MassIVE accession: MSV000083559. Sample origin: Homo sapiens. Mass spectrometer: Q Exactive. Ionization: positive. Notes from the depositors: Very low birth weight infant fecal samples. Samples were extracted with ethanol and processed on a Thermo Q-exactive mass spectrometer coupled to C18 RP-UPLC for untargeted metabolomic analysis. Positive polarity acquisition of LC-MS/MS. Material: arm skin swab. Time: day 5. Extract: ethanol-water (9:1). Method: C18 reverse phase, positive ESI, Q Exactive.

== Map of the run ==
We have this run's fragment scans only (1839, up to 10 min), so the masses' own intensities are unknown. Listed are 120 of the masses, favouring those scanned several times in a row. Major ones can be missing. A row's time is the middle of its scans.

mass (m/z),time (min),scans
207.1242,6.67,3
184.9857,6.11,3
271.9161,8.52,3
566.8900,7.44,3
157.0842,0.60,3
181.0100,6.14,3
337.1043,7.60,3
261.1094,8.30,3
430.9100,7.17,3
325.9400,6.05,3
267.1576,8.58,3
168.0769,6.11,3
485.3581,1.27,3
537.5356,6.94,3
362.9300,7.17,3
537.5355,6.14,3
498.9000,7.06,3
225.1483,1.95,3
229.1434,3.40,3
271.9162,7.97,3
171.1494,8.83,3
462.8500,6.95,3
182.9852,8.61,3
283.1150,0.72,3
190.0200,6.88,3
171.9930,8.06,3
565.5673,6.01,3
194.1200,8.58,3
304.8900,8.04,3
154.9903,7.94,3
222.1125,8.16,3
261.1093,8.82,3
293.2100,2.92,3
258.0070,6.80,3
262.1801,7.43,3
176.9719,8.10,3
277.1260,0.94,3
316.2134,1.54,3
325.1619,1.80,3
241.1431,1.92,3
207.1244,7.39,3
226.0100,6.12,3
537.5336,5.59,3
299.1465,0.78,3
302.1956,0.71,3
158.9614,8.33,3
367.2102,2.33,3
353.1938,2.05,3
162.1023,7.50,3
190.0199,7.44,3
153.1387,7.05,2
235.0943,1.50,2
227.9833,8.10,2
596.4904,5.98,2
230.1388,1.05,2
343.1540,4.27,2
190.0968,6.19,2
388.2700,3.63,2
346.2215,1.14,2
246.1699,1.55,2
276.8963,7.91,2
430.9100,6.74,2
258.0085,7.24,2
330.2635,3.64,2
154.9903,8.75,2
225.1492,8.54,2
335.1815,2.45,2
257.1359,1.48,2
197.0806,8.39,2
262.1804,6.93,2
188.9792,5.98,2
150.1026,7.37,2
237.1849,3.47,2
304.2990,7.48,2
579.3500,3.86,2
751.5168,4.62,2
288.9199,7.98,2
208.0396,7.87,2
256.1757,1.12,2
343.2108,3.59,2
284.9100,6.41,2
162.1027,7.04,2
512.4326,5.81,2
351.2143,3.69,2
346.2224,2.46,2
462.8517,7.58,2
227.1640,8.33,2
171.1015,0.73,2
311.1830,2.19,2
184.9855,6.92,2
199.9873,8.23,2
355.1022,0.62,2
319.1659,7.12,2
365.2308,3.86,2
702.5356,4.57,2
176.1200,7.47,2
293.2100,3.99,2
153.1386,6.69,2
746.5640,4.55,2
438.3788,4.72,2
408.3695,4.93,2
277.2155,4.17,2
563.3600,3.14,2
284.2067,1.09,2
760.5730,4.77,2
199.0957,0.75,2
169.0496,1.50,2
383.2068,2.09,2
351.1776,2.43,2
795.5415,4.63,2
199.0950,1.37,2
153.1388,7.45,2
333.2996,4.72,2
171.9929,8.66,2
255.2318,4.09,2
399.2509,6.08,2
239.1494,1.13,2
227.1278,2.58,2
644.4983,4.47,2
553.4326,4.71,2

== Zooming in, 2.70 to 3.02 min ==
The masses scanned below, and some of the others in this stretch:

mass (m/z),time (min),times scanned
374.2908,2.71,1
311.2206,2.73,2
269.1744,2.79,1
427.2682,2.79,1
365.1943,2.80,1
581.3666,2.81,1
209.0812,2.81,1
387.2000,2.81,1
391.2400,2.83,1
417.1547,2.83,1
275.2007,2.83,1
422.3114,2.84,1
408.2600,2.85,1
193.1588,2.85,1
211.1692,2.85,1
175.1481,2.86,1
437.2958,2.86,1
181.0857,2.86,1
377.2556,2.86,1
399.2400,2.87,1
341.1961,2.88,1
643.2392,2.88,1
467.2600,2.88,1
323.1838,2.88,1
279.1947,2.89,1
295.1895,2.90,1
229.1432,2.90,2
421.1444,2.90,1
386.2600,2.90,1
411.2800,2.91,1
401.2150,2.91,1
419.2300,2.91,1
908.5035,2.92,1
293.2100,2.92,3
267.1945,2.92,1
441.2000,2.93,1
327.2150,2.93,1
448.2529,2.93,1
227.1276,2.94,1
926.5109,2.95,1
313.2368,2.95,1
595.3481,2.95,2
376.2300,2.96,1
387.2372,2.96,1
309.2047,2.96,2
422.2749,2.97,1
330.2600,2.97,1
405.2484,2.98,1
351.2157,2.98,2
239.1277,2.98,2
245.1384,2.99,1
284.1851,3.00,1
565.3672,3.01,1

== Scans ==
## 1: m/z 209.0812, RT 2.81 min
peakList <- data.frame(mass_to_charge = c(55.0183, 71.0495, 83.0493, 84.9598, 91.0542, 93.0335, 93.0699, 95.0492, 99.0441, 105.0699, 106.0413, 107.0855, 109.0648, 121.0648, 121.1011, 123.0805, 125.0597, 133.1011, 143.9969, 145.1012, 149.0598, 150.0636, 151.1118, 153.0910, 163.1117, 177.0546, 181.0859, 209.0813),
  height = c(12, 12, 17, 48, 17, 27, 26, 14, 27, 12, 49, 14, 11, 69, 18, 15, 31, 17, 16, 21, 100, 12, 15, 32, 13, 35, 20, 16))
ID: Composition C11H13O4+; not identified further.
Annotated peaks: 209.0813 C11H13O4+ (precursor); 181.0859 C10H13O3+ (loss of CO); 177.0546 C10H9O3+ (loss of CH4O); 153.0910 C9H13O2+ (loss of C2O2); 149.0598 C9H9O2+ (loss of C2H4O2); 125.0597 C7H9O2+ (loss of C4H4O2); 123.0805 C8H11O+ (loss of C3H2O3); 121.1011 C9H13+ (loss of C2O4); 121.0648 C8H9O+ (loss of C3H4O3); 109.0648 C7H9O+; 107.0855 C8H11+; 106.0413 C7H6O+•; 105.0699 C8H9+; 99.0441 C5H7O2+; 95.0492 C6H7O+; 93.0699 C7H9+; 93.0335 C6H5O+; 91.0542 C7H7+; 83.0493 C5H7O+; 71.0495 C4H7O+; 55.0183 C3H3O+

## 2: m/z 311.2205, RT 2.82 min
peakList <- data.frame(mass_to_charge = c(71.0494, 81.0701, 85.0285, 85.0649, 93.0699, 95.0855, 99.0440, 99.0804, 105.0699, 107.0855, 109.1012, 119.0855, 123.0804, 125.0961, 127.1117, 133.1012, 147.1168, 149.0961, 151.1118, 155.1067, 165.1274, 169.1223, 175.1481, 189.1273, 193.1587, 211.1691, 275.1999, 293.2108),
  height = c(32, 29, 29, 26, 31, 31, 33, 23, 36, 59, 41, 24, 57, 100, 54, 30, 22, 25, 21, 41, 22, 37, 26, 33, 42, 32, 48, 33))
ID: Composition C18H31O4+; not identified further.
Annotated peaks: 293.2108 C18H29O3+ (loss of H2O); 275.1999 C18H27O2+ (loss of 2 H2O); 211.1691 C13H23O2+; 193.1587 C13H21O+; 175.1481 C13H19+; 169.1223 C10H17O2+; 165.1274 C11H17O+; 155.1067 C9H15O2+; 151.1118 C10H15O+; 149.0961 C10H13O+; 147.1168 C11H15+; 133.1012 C10H13+; 127.1117 C8H15O+; 125.0961 C8H13O+; 123.0804 C8H11O+; 119.0855 C9H11+; 109.1012 C8H13+; 107.0855 C8H11+; 105.0699 C8H9+; 99.0804 C6H11O+; 99.0440 C5H7O2+; 95.0855 C7H11+; 93.0699 C7H9+; 85.0649 C5H9O+; 85.0285 C4H5O2+; 81.0701 C6H9+; 71.0494 C4H7O+

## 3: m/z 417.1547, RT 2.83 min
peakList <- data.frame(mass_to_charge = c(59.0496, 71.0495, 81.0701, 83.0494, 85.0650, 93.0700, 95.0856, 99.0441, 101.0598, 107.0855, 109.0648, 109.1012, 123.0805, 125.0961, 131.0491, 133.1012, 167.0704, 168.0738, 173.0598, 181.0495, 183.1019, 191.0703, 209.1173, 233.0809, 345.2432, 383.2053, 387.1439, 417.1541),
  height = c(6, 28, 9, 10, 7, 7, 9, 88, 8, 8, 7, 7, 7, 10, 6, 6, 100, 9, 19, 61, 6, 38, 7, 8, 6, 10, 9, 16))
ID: Composition C22H25O8+; not identified further.
Annotated peaks: 417.1541 C22H25O8+ (precursor); 387.1439 C21H23O7+ (loss of CH2O); 233.0809 C13H13O4+; 209.1173 C12H17O3+; 191.0703 C11H11O3+; 183.1019 C10H15O3+; 181.0495 C9H9O4+; 173.0598 C11H9O2+; 167.0704 C9H11O3+; 133.1012 C10H13+; 131.0491 C9H7O+; 125.0961 C8H13O+; 123.0805 C8H11O+; 109.1012 C8H13+; 109.0648 C7H9O+; 107.0855 C8H11+; 101.0598 C5H9O2+; 99.0441 C5H7O2+; 95.0856 C7H11+; 93.0700 C7H9+; 85.0650 C5H9O+; 83.0494 C5H7O+; 81.0701 C6H9+; 71.0495 C4H7O+; 59.0496 C3H7O+

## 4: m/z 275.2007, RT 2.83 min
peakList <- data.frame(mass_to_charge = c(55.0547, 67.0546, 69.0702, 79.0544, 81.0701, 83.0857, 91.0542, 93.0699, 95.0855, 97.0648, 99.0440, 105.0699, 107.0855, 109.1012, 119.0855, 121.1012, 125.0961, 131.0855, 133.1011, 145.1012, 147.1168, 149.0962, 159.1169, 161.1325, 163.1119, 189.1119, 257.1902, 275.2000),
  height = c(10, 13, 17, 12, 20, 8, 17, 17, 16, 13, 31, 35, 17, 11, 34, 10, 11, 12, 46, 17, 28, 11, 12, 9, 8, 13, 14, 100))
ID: Composition C18H27O2+; not identified further. Likely class: Fatty Acyls.
Annotated peaks: 275.2000 C18H27O2+ (precursor); 257.1902 C18H25O+ (loss of H2O); 163.1119 C11H15O+; 161.1325 C12H17+; 159.1169 C12H15+; 149.0962 C10H13O+; 147.1168 C11H15+; 145.1012 C11H13+; 133.1011 C10H13+; 131.0855 C10H11+; 125.0961 C8H13O+; 121.1012 C9H13+; 119.0855 C9H11+; 109.1012 C8H13+; 107.0855 C8H11+; 105.0699 C8H9+; 99.0440 C5H7O2+; 97.0648 C6H9O+; 95.0855 C7H11+; 93.0699 C7H9+; 91.0542 C7H7+; 83.0857 C6H11+; 81.0701 C6H9+; 79.0544 C6H7+; 69.0702 C5H9+; 67.0546 C5H7+; 55.0547 C4H7+

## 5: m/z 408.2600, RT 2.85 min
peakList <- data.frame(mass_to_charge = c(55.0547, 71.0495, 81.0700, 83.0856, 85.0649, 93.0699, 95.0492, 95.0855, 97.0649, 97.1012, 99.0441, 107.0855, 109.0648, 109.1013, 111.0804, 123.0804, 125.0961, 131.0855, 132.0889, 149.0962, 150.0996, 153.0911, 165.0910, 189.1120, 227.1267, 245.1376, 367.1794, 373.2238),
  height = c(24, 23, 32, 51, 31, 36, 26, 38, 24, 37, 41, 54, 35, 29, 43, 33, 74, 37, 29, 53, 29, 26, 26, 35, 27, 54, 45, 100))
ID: C19H38NO8+; most likely C19H34O8 as [M+NH4]+. No structure assigned.
Annotated peaks: 373.2238 C19H33O7+ (loss of H2O + NH3); 245.1376 C12H21O5+; 189.1120 C9H17O4+; 165.0910 C10H13O2+; 153.0911 C9H13O2+; 149.0962 C10H13O+; 131.0855 C10H11+; 125.0961 C8H13O+; 123.0804 C8H11O+; 111.0804 C7H11O+; 109.1013 C8H13+; 109.0648 C7H9O+; 107.0855 C8H11+; 99.0441 C5H7O2+; 97.1012 C7H13+; 97.0649 C6H9O+; 95.0855 C7H11+; 95.0492 C6H7O+; 93.0699 C7H9+; 85.0649 C5H9O+; 83.0856 C6H11+; 81.0700 C6H9+; 71.0495 C4H7O+; 55.0547 C4H7+

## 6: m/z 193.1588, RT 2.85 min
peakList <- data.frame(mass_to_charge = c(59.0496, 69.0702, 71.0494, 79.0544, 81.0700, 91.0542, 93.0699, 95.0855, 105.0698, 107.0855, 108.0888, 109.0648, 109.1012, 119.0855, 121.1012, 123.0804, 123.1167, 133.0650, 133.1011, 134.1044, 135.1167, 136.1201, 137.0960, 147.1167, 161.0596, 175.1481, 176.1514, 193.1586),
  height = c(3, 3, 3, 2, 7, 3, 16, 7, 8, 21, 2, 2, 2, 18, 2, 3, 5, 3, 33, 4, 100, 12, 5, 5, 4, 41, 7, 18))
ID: Composition C13H21O+; not identified further.
Annotated peaks: 193.1586 C13H21O+ (precursor); 175.1481 C13H19+ (loss of H2O); 147.1167 C11H15+ (loss of C2H6O); 137.0960 C9H13O+ (loss of C4H8); 135.1167 C10H15+ (loss of C3H6O); 133.1011 C10H13+ (loss of C3H8O); 123.1167 C9H15+ (loss of C4H6O); 119.0855 C9H11+ (loss of C4H10O); 107.0855 C8H11+ (loss of C5H10O); 105.0698 C8H9+ (loss of C5H12O); 95.0855 C7H11+ (loss of C6H10O); 93.0699 C7H9+; 81.0700 C6H9+

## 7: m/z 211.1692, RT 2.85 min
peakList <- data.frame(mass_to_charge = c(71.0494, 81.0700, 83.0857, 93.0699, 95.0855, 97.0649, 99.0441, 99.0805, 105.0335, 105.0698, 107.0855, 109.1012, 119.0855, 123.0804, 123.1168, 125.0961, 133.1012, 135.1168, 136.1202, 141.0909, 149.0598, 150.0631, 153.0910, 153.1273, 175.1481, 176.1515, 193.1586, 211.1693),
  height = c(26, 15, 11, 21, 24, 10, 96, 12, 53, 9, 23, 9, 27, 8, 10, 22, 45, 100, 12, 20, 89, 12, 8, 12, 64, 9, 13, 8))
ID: C13H23O2+; most likely C13H22O2 as [M+H]+. No structure assigned.
Annotated peaks: 211.1693 C13H23O2+ (precursor); 193.1586 C13H21O+ (loss of H2O); 175.1481 C13H19+ (loss of 2 H2O); 153.1273 C10H17O+ (loss of C3H6O); 153.0910 C9H13O2+ (loss of C4H10); 141.0909 C8H13O2+ (loss of C5H10); 135.1168 C10H15+ (loss of C3H8O2); 133.1012 C10H13+; 125.0961 C8H13O+ (loss of C5H10O); 123.1168 C9H15+ (loss of C4H8O2); 123.0804 C8H11O+ (loss of C5H12O); 109.1012 C8H13+; 107.0855 C8H11+; 105.0698 C8H9+; 99.0805 C6H11O+; 99.0441 C5H7O2+; 97.0649 C6H9O+; 95.0855 C7H11+; 93.0699 C7H9+; 83.0857 C6H11+; 81.0700 C6H9+; 71.0494 C4H7O+

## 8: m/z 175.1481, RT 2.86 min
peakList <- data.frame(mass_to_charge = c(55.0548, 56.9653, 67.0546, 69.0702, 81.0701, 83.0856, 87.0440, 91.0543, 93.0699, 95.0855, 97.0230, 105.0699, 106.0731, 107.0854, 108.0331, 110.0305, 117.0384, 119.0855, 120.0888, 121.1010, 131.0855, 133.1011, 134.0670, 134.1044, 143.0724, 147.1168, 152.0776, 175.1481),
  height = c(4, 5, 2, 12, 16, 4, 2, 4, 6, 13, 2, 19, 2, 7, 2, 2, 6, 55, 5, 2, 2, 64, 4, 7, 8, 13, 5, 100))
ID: Elutes with scan 7, and together they fit one molecule, C13H22O2, as [M+H]+ there and [M+H-2H2O]+ here. So this ion is probably C13H19+.
Annotated peaks: 175.1481 C13H19+ (precursor); 147.1168 C11H15+ (loss of C2H4); 133.1011 C10H13+ (loss of C3H6); 119.0855 C9H11+ (loss of C4H8); 107.0854 C8H11+ (loss of C5H8); 105.0699 C8H9+ (loss of C5H10); 95.0855 C7H11+ (loss of C6H8); 93.0699 C7H9+ (loss of C6H10); 91.0543 C7H7+ (loss of C6H12); 83.0856 C6H11+ (loss of C7H8); 81.0701 C6H9+ (loss of C7H10); 69.0702 C5H9+; 55.0548 C4H7+

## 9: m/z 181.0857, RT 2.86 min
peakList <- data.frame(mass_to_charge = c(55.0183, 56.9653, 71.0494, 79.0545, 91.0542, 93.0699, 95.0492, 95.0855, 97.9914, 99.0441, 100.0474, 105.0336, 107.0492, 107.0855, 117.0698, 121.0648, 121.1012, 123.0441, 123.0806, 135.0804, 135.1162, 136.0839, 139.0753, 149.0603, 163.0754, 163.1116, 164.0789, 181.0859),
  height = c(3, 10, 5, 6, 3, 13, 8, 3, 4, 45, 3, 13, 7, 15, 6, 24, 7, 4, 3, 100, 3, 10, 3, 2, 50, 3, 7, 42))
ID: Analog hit: Phloroglucinol | Oc1cc(O)cc(O)c1 | [M+H]+ | delta +54.0470 | +C4H6. Formula C10H12O3, [M+H]+. The formula is firmer than the structure.
Annotated peaks: 181.0859 C10H13O3+ (precursor); 163.0754 C10H11O2+ (loss of H2O); 135.0804 C9H11O+ (loss of CH2O2); 123.0441 C7H7O2+ (loss of C3H6O); 121.0648 C8H9O+ (loss of C2H4O2); 107.0855 C8H11+ (loss of C2H2O3); 99.0441 C5H7O2+ (loss of C5H6O); 71.0494 C4H7O+

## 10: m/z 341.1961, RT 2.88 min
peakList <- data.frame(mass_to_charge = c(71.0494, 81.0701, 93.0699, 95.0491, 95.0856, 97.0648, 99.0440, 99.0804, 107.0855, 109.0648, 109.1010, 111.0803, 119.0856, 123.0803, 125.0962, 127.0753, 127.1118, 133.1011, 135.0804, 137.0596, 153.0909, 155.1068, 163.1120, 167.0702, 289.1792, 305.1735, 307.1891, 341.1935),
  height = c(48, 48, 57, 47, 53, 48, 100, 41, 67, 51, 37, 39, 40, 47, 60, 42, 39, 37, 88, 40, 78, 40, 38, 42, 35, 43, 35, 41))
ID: Composition C18H29O6+; not identified further.
Annotated peaks: 341.1935 C18H29O6+ (precursor); 305.1735 C18H25O4+ (loss of 2 H2O); 167.0702 C9H11O3+; 163.1120 C11H15O+; 155.1068 C9H15O2+; 153.0909 C9H13O2+; 137.0596 C8H9O2+; 135.0804 C9H11O+; 133.1011 C10H13+; 127.1118 C8H15O+; 127.0753 C7H11O2+; 125.0962 C8H13O+; 123.0803 C8H11O+; 119.0856 C9H11+; 111.0803 C7H11O+; 109.1010 C8H13+; 109.0648 C7H9O+; 107.0855 C8H11+; 99.0804 C6H11O+; 99.0440 C5H7O2+; 97.0648 C6H9O+; 95.0856 C7H11+; 95.0491 C6H7O+; 93.0699 C7H9+; 81.0701 C6H9+; 71.0494 C4H7O+

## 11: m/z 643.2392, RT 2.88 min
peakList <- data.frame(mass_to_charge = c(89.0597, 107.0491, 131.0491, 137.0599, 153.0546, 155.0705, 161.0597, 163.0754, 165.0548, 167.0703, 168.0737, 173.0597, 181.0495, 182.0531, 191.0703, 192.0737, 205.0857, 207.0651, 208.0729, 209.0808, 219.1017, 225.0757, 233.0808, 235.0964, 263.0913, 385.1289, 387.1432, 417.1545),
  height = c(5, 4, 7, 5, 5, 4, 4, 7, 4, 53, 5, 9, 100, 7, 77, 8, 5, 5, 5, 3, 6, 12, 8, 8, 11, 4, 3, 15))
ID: Level 2: HDPP-syringaresinol | C33H38O13 | [M+H]+ | COc1cc(C(=O)C(CO)Oc2c(OC)cc(C3OCC4C(c5cc(OC)c(O)c(OC)c5)OCC34)cc2OC)cc(OC)c1O.
Annotated peaks: 417.1545 C22H25O8+; 385.1289 C21H21O7+; 263.0913 C14H15O5+; 235.0964 C13H15O4+; 233.0808 C13H13O4+; 225.0757 C11H13O5+; 219.1017 C13H15O3+; 209.0808 C11H13O4+; 207.0651 C11H11O4+; 205.0857 C12H13O3+; 191.0703 C11H11O3+; 181.0495 C9H9O4+; 173.0597 C11H9O2+; 167.0703 C9H11O3+; 165.0548 C9H9O3+; 163.0754 C10H11O2+; 161.0597 C10H9O2+; 155.0705 C8H11O3+; 153.0546 C8H9O3+; 137.0599 C8H9O2+; 131.0491 C9H7O+; 107.0491 C7H7O+

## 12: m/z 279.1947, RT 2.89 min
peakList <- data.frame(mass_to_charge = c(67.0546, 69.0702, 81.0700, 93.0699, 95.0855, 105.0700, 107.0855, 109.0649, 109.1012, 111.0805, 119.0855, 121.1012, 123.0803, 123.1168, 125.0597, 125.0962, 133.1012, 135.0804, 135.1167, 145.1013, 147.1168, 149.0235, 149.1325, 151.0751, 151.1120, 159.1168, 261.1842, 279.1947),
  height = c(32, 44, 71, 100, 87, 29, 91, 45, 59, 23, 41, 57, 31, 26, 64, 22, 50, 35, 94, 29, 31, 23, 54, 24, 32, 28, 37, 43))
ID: C17H27O3+; most likely C17H26O3 as [M+H]+. No structure assigned.
Annotated peaks: 279.1947 C17H27O3+ (precursor); 261.1842 C17H25O2+ (loss of H2O); 159.1168 C12H15+; 151.1120 C10H15O+; 151.0751 C9H11O2+; 149.1325 C11H17+; 147.1168 C11H15+; 145.1013 C11H13+; 135.1167 C10H15+; 135.0804 C9H11O+; 133.1012 C10H13+; 125.0962 C8H13O+; 125.0597 C7H9O2+; 123.1168 C9H15+; 123.0803 C8H11O+; 121.1012 C9H13+; 119.0855 C9H11+; 111.0805 C7H11O+; 109.1012 C8H13+; 109.0649 C7H9O+; 107.0855 C8H11+; 105.0700 C8H9+; 95.0855 C7H11+; 93.0699 C7H9+; 81.0700 C6H9+; 69.0702 C5H9+; 67.0546 C5H7+

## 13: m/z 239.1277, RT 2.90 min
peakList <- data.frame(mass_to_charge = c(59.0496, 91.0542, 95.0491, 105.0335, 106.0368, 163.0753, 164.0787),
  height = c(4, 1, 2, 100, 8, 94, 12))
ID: C13H19O4+; most likely C13H18O4 as [M+H]+. No structure assigned. Likely class: Benzene and substituted derivatives.
Annotated peaks: 163.0753 C10H11O2+ (loss of C3H8O2); 105.0335 C7H5O+

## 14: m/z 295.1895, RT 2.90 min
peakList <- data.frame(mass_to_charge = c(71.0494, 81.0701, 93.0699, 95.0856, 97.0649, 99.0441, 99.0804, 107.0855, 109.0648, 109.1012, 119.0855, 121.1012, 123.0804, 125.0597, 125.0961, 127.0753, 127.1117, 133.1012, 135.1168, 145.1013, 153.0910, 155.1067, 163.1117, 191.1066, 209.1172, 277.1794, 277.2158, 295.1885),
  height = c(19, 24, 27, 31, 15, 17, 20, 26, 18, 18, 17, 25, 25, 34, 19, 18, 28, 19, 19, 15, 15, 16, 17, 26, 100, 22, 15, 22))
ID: Composition C17H27O4+; not identified further.
Annotated peaks: 295.1885 C17H27O4+ (precursor); 277.1794 C17H25O3+ (loss of H2O); 209.1172 C12H17O3+ (loss of C5H10O); 191.1066 C12H15O2+; 163.1117 C11H15O+; 155.1067 C9H15O2+; 153.0910 C9H13O2+; 145.1013 C11H13+; 135.1168 C10H15+; 133.1012 C10H13+; 127.1117 C8H15O+; 127.0753 C7H11O2+; 125.0961 C8H13O+; 125.0597 C7H9O2+; 123.0804 C8H11O+; 121.1012 C9H13+; 119.0855 C9H11+; 109.1012 C8H13+; 109.0648 C7H9O+; 107.0855 C8H11+; 99.0804 C6H11O+; 99.0441 C5H7O2+; 97.0649 C6H9O+; 95.0856 C7H11+; 93.0699 C7H9+; 81.0701 C6H9+; 71.0494 C4H7O+

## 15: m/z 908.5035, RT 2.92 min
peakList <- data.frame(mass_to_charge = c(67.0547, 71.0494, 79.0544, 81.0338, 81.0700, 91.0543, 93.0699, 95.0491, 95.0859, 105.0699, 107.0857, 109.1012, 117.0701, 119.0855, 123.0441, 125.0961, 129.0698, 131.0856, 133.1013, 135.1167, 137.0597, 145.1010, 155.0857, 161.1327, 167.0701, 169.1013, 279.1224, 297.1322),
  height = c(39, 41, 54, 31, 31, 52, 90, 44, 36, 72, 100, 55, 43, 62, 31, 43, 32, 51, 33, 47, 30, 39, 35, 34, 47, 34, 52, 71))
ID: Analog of Nystatin (CC1C=CC=CCCC=CC=CC=CC=CC(OC2OC(C)C(O)C(N)C2O)CC2OC(O)(CC(O)C(O)CCC(O)CC(O)CC(O)CC(=O)OC(C)C(C)C1O)CC(O)C2C(=O)O); mass difference -18.0106, -H2O. Ion formula C47H74NO16+. Probably water lost: an anhydro form, or an in-source dehydration ion of the same compound; the site is not known.
Annotated peaks: 297.1322 C15H21O6+; 279.1224 C15H19O5+; 169.1013 C13H13+; 167.0701 C9H11O3+; 161.1327 C12H17+; 155.0857 C12H11+; 145.1010 C11H13+; 135.1167 C10H15+; 133.1013 C10H13+; 131.0856 C10H11+; 129.0698 C10H9+; 123.0441 C7H7O2+; 119.0855 C9H11+; 117.0701 C9H9+; 109.1012 C8H13+; 107.0857 C8H11+; 105.0699 C8H9+; 95.0859 C7H11+; 95.0491 C6H7O+; 93.0699 C7H9+; 91.0543 C7H7+; 81.0700 C6H9+; 81.0338 C5H5O+; 79.0544 C6H7+; 71.0494 C4H7O+; 67.0547 C5H7+

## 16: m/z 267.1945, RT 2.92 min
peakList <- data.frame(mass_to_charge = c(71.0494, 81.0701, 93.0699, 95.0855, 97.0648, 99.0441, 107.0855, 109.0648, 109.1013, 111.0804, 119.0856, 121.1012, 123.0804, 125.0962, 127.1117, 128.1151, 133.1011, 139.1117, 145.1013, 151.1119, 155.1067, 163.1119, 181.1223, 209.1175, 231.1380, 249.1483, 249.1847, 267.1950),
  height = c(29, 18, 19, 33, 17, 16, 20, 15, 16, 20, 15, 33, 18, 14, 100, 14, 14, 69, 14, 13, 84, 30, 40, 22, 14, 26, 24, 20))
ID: Composition C16H27O3+; not identified further.
Annotated peaks: 267.1950 C16H27O3+ (precursor); 249.1847 C16H25O2+ (loss of H2O); 209.1175 C12H17O3+ (loss of C4H10); 181.1223 C11H17O2+ (loss of C5H10O); 163.1119 C11H15O+; 155.1067 C9H15O2+; 151.1119 C10H15O+; 145.1013 C11H13+; 139.1117 C9H15O+; 133.1011 C10H13+; 127.1117 C8H15O+; 125.0962 C8H13O+; 123.0804 C8H11O+; 121.1012 C9H13+; 119.0856 C9H11+; 111.0804 C7H11O+; 109.1013 C8H13+; 109.0648 C7H9O+; 107.0855 C8H11+; 99.0441 C5H7O2+; 97.0648 C6H9O+; 95.0855 C7H11+; 93.0699 C7H9+; 81.0701 C6H9+; 71.0494 C4H7O+

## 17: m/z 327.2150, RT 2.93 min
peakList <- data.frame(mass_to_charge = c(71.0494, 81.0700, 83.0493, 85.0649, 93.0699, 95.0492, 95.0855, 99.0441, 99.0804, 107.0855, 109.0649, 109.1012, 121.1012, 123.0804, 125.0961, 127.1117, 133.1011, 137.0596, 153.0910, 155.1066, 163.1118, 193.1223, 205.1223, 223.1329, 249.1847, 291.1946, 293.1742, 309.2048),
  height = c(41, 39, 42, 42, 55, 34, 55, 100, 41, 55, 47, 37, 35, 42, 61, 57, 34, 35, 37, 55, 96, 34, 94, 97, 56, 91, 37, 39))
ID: Composition C18H31O5+; not identified further.
Annotated peaks: 309.2048 C18H29O4+ (loss of H2O); 293.1742 C17H25O4+; 291.1946 C18H27O3+ (loss of 2 H2O); 249.1847 C16H25O2+ (loss of C2H6O3); 223.1329 C13H19O3+; 193.1223 C12H17O2+; 163.1118 C11H15O+; 155.1066 C9H15O2+; 153.0910 C9H13O2+; 137.0596 C8H9O2+; 133.1011 C10H13+; 127.1117 C8H15O+; 125.0961 C8H13O+; 123.0804 C8H11O+; 121.1012 C9H13+; 109.1012 C8H13+; 109.0649 C7H9O+; 107.0855 C8H11+; 99.0804 C6H11O+; 99.0441 C5H7O2+; 95.0855 C7H11+; 95.0492 C6H7O+; 93.0699 C7H9+; 85.0649 C5H9O+; 83.0493 C5H7O+; 81.0700 C6H9+; 71.0494 C4H7O+

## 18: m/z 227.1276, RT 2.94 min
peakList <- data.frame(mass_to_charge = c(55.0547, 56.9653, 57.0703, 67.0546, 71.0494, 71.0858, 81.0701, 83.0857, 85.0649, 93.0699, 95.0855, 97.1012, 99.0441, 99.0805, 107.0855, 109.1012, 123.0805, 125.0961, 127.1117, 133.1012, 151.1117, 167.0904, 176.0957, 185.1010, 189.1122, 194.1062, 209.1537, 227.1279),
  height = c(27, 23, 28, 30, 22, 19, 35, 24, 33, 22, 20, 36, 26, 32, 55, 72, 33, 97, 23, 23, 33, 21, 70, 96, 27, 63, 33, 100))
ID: Composition C12H19O4+; not identified further. May be an in-source fragment.
Annotated peaks: 227.1279 C12H19O4+ (precursor); 189.1122 C9H17O4+ (loss of C3H2); 151.1117 C10H15O+ (loss of C2H4O3); 133.1012 C10H13+ (loss of C2H6O4); 127.1117 C8H15O+; 125.0961 C8H13O+; 123.0805 C8H11O+; 109.1012 C8H13+; 107.0855 C8H11+; 99.0805 C6H11O+; 99.0441 C5H7O2+; 97.1012 C7H13+; 95.0855 C7H11+; 93.0699 C7H9+; 85.0649 C5H9O+; 83.0857 C6H11+; 81.0701 C6H9+; 71.0858 C5H11+; 71.0494 C4H7O+; 67.0546 C5H7+; 57.0703 C4H9+; 55.0547 C4H7+

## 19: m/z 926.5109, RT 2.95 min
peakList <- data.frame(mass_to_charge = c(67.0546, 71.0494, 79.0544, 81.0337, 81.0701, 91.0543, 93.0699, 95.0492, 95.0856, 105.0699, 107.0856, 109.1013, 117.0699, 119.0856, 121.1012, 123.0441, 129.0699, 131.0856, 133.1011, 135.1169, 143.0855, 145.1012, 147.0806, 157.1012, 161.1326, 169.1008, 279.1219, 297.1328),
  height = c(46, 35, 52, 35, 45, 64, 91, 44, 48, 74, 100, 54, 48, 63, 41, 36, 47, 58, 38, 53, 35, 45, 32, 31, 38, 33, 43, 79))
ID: Neutral formula C47H75NO17 ([M+H]+); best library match Nystatin, SMILES CC1C=CC=CCCC=CC=CC=CC=CC(OC2OC(C)C(O)C(N)C2O)CC2OC(O)(CC(O)C(O)CCC(O)CC(O)CC(O)CC(=O)OC(C)C(C)C1O)CC(O)C2C(=O)O. Compound class: Organic oxygen compounds > Organooxygen compounds.
Annotated peaks: 297.1328 C15H21O6+; 279.1219 C15H19O5+; 169.1008 C13H13+; 161.1326 C12H17+; 157.1012 C12H13+; 147.0806 C10H11O+; 145.1012 C11H13+; 143.0855 C11H11+; 135.1169 C10H15+; 133.1011 C10H13+; 131.0856 C10H11+; 129.0699 C10H9+; 123.0441 C7H7O2+; 121.1012 C9H13+; 119.0856 C9H11+; 117.0699 C9H9+; 109.1013 C8H13+; 107.0856 C8H11+; 105.0699 C8H9+; 95.0856 C7H11+; 95.0492 C6H7O+; 93.0699 C7H9+; 91.0543 C7H7+; 81.0701 C6H9+; 81.0337 C5H5O+; 79.0544 C6H7+; 71.0494 C4H7O+; 67.0546 C5H7+

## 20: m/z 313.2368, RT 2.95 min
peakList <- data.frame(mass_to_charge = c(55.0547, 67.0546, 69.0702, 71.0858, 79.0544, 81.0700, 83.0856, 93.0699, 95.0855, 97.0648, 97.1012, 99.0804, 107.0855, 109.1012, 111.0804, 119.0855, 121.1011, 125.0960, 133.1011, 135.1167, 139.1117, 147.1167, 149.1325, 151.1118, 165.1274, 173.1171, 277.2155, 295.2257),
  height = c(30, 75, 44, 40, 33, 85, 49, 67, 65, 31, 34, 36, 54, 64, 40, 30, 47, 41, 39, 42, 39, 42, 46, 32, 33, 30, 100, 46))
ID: Composition C18H33O4+; not identified further.
Annotated peaks: 295.2257 C18H31O3+ (loss of H2O); 277.2155 C18H29O2+ (loss of 2 H2O); 173.1171 C9H17O3+; 165.1274 C11H17O+; 151.1118 C10H15O+; 149.1325 C11H17+; 147.1167 C11H15+; 139.1117 C9H15O+; 135.1167 C10H15+; 133.1011 C10H13+; 125.0960 C8H13O+; 121.1011 C9H13+; 119.0855 C9H11+; 111.0804 C7H11O+; 109.1012 C8H13+; 107.0855 C8H11+; 99.0804 C6H11O+; 97.1012 C7H13+; 97.0648 C6H9O+; 95.0855 C7H11+; 93.0699 C7H9+; 83.0856 C6H11+; 81.0700 C6H9+; 79.0544 C6H7+; 71.0858 C5H11+; 69.0702 C5H9+; 67.0546 C5H7+; 55.0547 C4H7+

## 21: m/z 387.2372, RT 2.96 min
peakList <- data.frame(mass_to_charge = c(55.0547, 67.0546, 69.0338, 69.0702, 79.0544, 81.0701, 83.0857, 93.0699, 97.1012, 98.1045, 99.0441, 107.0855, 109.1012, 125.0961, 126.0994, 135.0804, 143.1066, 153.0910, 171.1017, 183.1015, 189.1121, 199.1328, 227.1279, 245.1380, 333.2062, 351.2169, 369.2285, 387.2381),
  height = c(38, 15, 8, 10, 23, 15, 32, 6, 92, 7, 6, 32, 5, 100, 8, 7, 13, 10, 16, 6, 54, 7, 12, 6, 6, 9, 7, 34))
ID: Composition C20H35O7+; not identified further.
Annotated peaks: 387.2381 C20H35O7+ (precursor); 369.2285 C20H33O6+ (loss of H2O); 351.2169 C20H31O5+ (loss of 2 H2O); 333.2062 C20H29O4+ (loss of 3 H2O); 245.1380 C12H21O5+; 227.1279 C12H19O4+; 199.1328 C11H19O3+; 189.1121 C9H17O4+; 183.1015 C10H15O3+; 171.1017 C9H15O3+; 153.0910 C9H13O2+; 143.1066 C8H15O2+; 135.0804 C9H11O+; 125.0961 C8H13O+; 109.1012 C8H13+; 107.0855 C8H11+; 99.0441 C5H7O2+; 97.1012 C7H13+; 93.0699 C7H9+; 83.0857 C6H11+; 81.0701 C6H9+; 79.0544 C6H7+; 69.0702 C5H9+; 69.0338 C4H5O+; 67.0546 C5H7+; 55.0547 C4H7+

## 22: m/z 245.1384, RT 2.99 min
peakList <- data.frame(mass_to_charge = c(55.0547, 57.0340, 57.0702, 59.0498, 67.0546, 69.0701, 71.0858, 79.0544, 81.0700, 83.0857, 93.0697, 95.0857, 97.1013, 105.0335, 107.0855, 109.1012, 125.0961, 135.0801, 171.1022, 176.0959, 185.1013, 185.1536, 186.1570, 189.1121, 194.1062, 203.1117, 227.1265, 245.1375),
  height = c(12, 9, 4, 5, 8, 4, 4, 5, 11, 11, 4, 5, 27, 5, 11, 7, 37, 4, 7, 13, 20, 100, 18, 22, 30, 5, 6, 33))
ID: Composition C12H21O5+; not identified further.
Annotated peaks: 245.1375 C12H21O5+ (precursor); 227.1265 C12H19O4+ (loss of H2O); 189.1121 C9H17O4+ (loss of C3H4O); 171.1022 C9H15O3+ (loss of C3H6O2); 135.0801 C9H11O+; 125.0961 C8H13O+; 109.1012 C8H13+; 107.0855 C8H11+; 105.0335 C7H5O+; 97.1013 C7H13+; 95.0857 C7H11+; 93.0697 C7H9+; 83.0857 C6H11+; 81.0700 C6H9+; 79.0544 C6H7+; 71.0858 C5H11+; 67.0546 C5H7+; 59.0498 C3H7O+; 57.0702 C4H9+; 57.0340 C3H5O+; 55.0547 C4H7+

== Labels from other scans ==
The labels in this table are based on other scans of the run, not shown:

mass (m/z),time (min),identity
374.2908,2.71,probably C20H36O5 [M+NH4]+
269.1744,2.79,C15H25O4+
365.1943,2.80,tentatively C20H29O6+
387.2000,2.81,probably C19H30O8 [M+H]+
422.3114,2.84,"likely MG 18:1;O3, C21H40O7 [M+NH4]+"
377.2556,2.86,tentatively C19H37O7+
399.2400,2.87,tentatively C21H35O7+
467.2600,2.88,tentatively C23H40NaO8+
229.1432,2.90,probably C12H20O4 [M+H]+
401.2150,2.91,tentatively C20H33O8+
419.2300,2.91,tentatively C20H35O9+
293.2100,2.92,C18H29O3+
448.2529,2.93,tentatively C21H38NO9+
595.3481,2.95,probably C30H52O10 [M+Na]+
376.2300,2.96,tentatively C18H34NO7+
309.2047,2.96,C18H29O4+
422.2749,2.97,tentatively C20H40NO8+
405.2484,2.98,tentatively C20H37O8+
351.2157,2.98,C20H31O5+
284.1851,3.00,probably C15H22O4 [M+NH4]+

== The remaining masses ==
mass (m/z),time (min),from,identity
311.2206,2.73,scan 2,C18H31O4+
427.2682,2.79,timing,probably [M+Na]+ of the molecule that gives 422.3114 (likely MG 18:1;O3)
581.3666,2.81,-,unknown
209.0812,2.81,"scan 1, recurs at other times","C11H13O4+ (perhaps background, or a peak's tail)"
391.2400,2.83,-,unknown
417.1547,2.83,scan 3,C22H25O8+
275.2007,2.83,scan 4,C18H27O2+
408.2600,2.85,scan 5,probably C19H34O8 [M+NH4]+
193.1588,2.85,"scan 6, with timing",probably [M+H-H2O]+ of the molecule that gives 211.1692 (C13H22O2)
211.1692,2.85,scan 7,probably C13H22O2 [M+H]+
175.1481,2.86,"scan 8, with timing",probably [M+H-2H2O]+ of the molecule that gives 211.1692 (C13H22O2)
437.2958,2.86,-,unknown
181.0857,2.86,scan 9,probably C10H12O3 [M+H]+
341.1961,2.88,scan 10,C18H29O6+
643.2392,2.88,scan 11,"putatively HDPP-syringaresinol, C33H38O13 [M+H]+"
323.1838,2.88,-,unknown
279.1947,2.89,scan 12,probably C17H26O3 [M+H]+
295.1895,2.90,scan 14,C17H27O4+
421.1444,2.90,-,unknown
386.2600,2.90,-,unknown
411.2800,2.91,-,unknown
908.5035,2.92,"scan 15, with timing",probably [M+H-H2O]+ of the molecule that gives 926.5109 (putatively Nystatin)
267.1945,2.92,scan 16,C16H27O3+
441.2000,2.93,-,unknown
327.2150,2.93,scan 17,C18H31O5+
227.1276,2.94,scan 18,C12H19O4+
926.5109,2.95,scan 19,"putatively Nystatin, C47H75NO17 [M+H]+"
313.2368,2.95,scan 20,C18H33O4+
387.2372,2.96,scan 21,C20H35O7+
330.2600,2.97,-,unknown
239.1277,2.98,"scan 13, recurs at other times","probably C13H18O4 [M+H]+ (perhaps background, or a peak's tail)"
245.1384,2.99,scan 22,C12H21O5+
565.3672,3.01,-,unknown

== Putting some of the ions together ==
- At 2.84 min, 2 masses probably come from one molecule, likely MG 18:1;O3 (C21H40O7): 422.3114 [M+NH4]+ and 427.2682 [M+Na]+.
- At 2.85 min, 3 masses probably come from one molecule, C13H22O2: 211.1692 [M+H]+, 193.1588 [M+H-H2O]+ and 175.1481 [M+H-2H2O]+.
- At 2.95 min, 2 masses probably come from one molecule, putatively Nystatin (C47H75NO17): 926.5109 [M+H]+ and 908.5035 [M+H-H2O]+.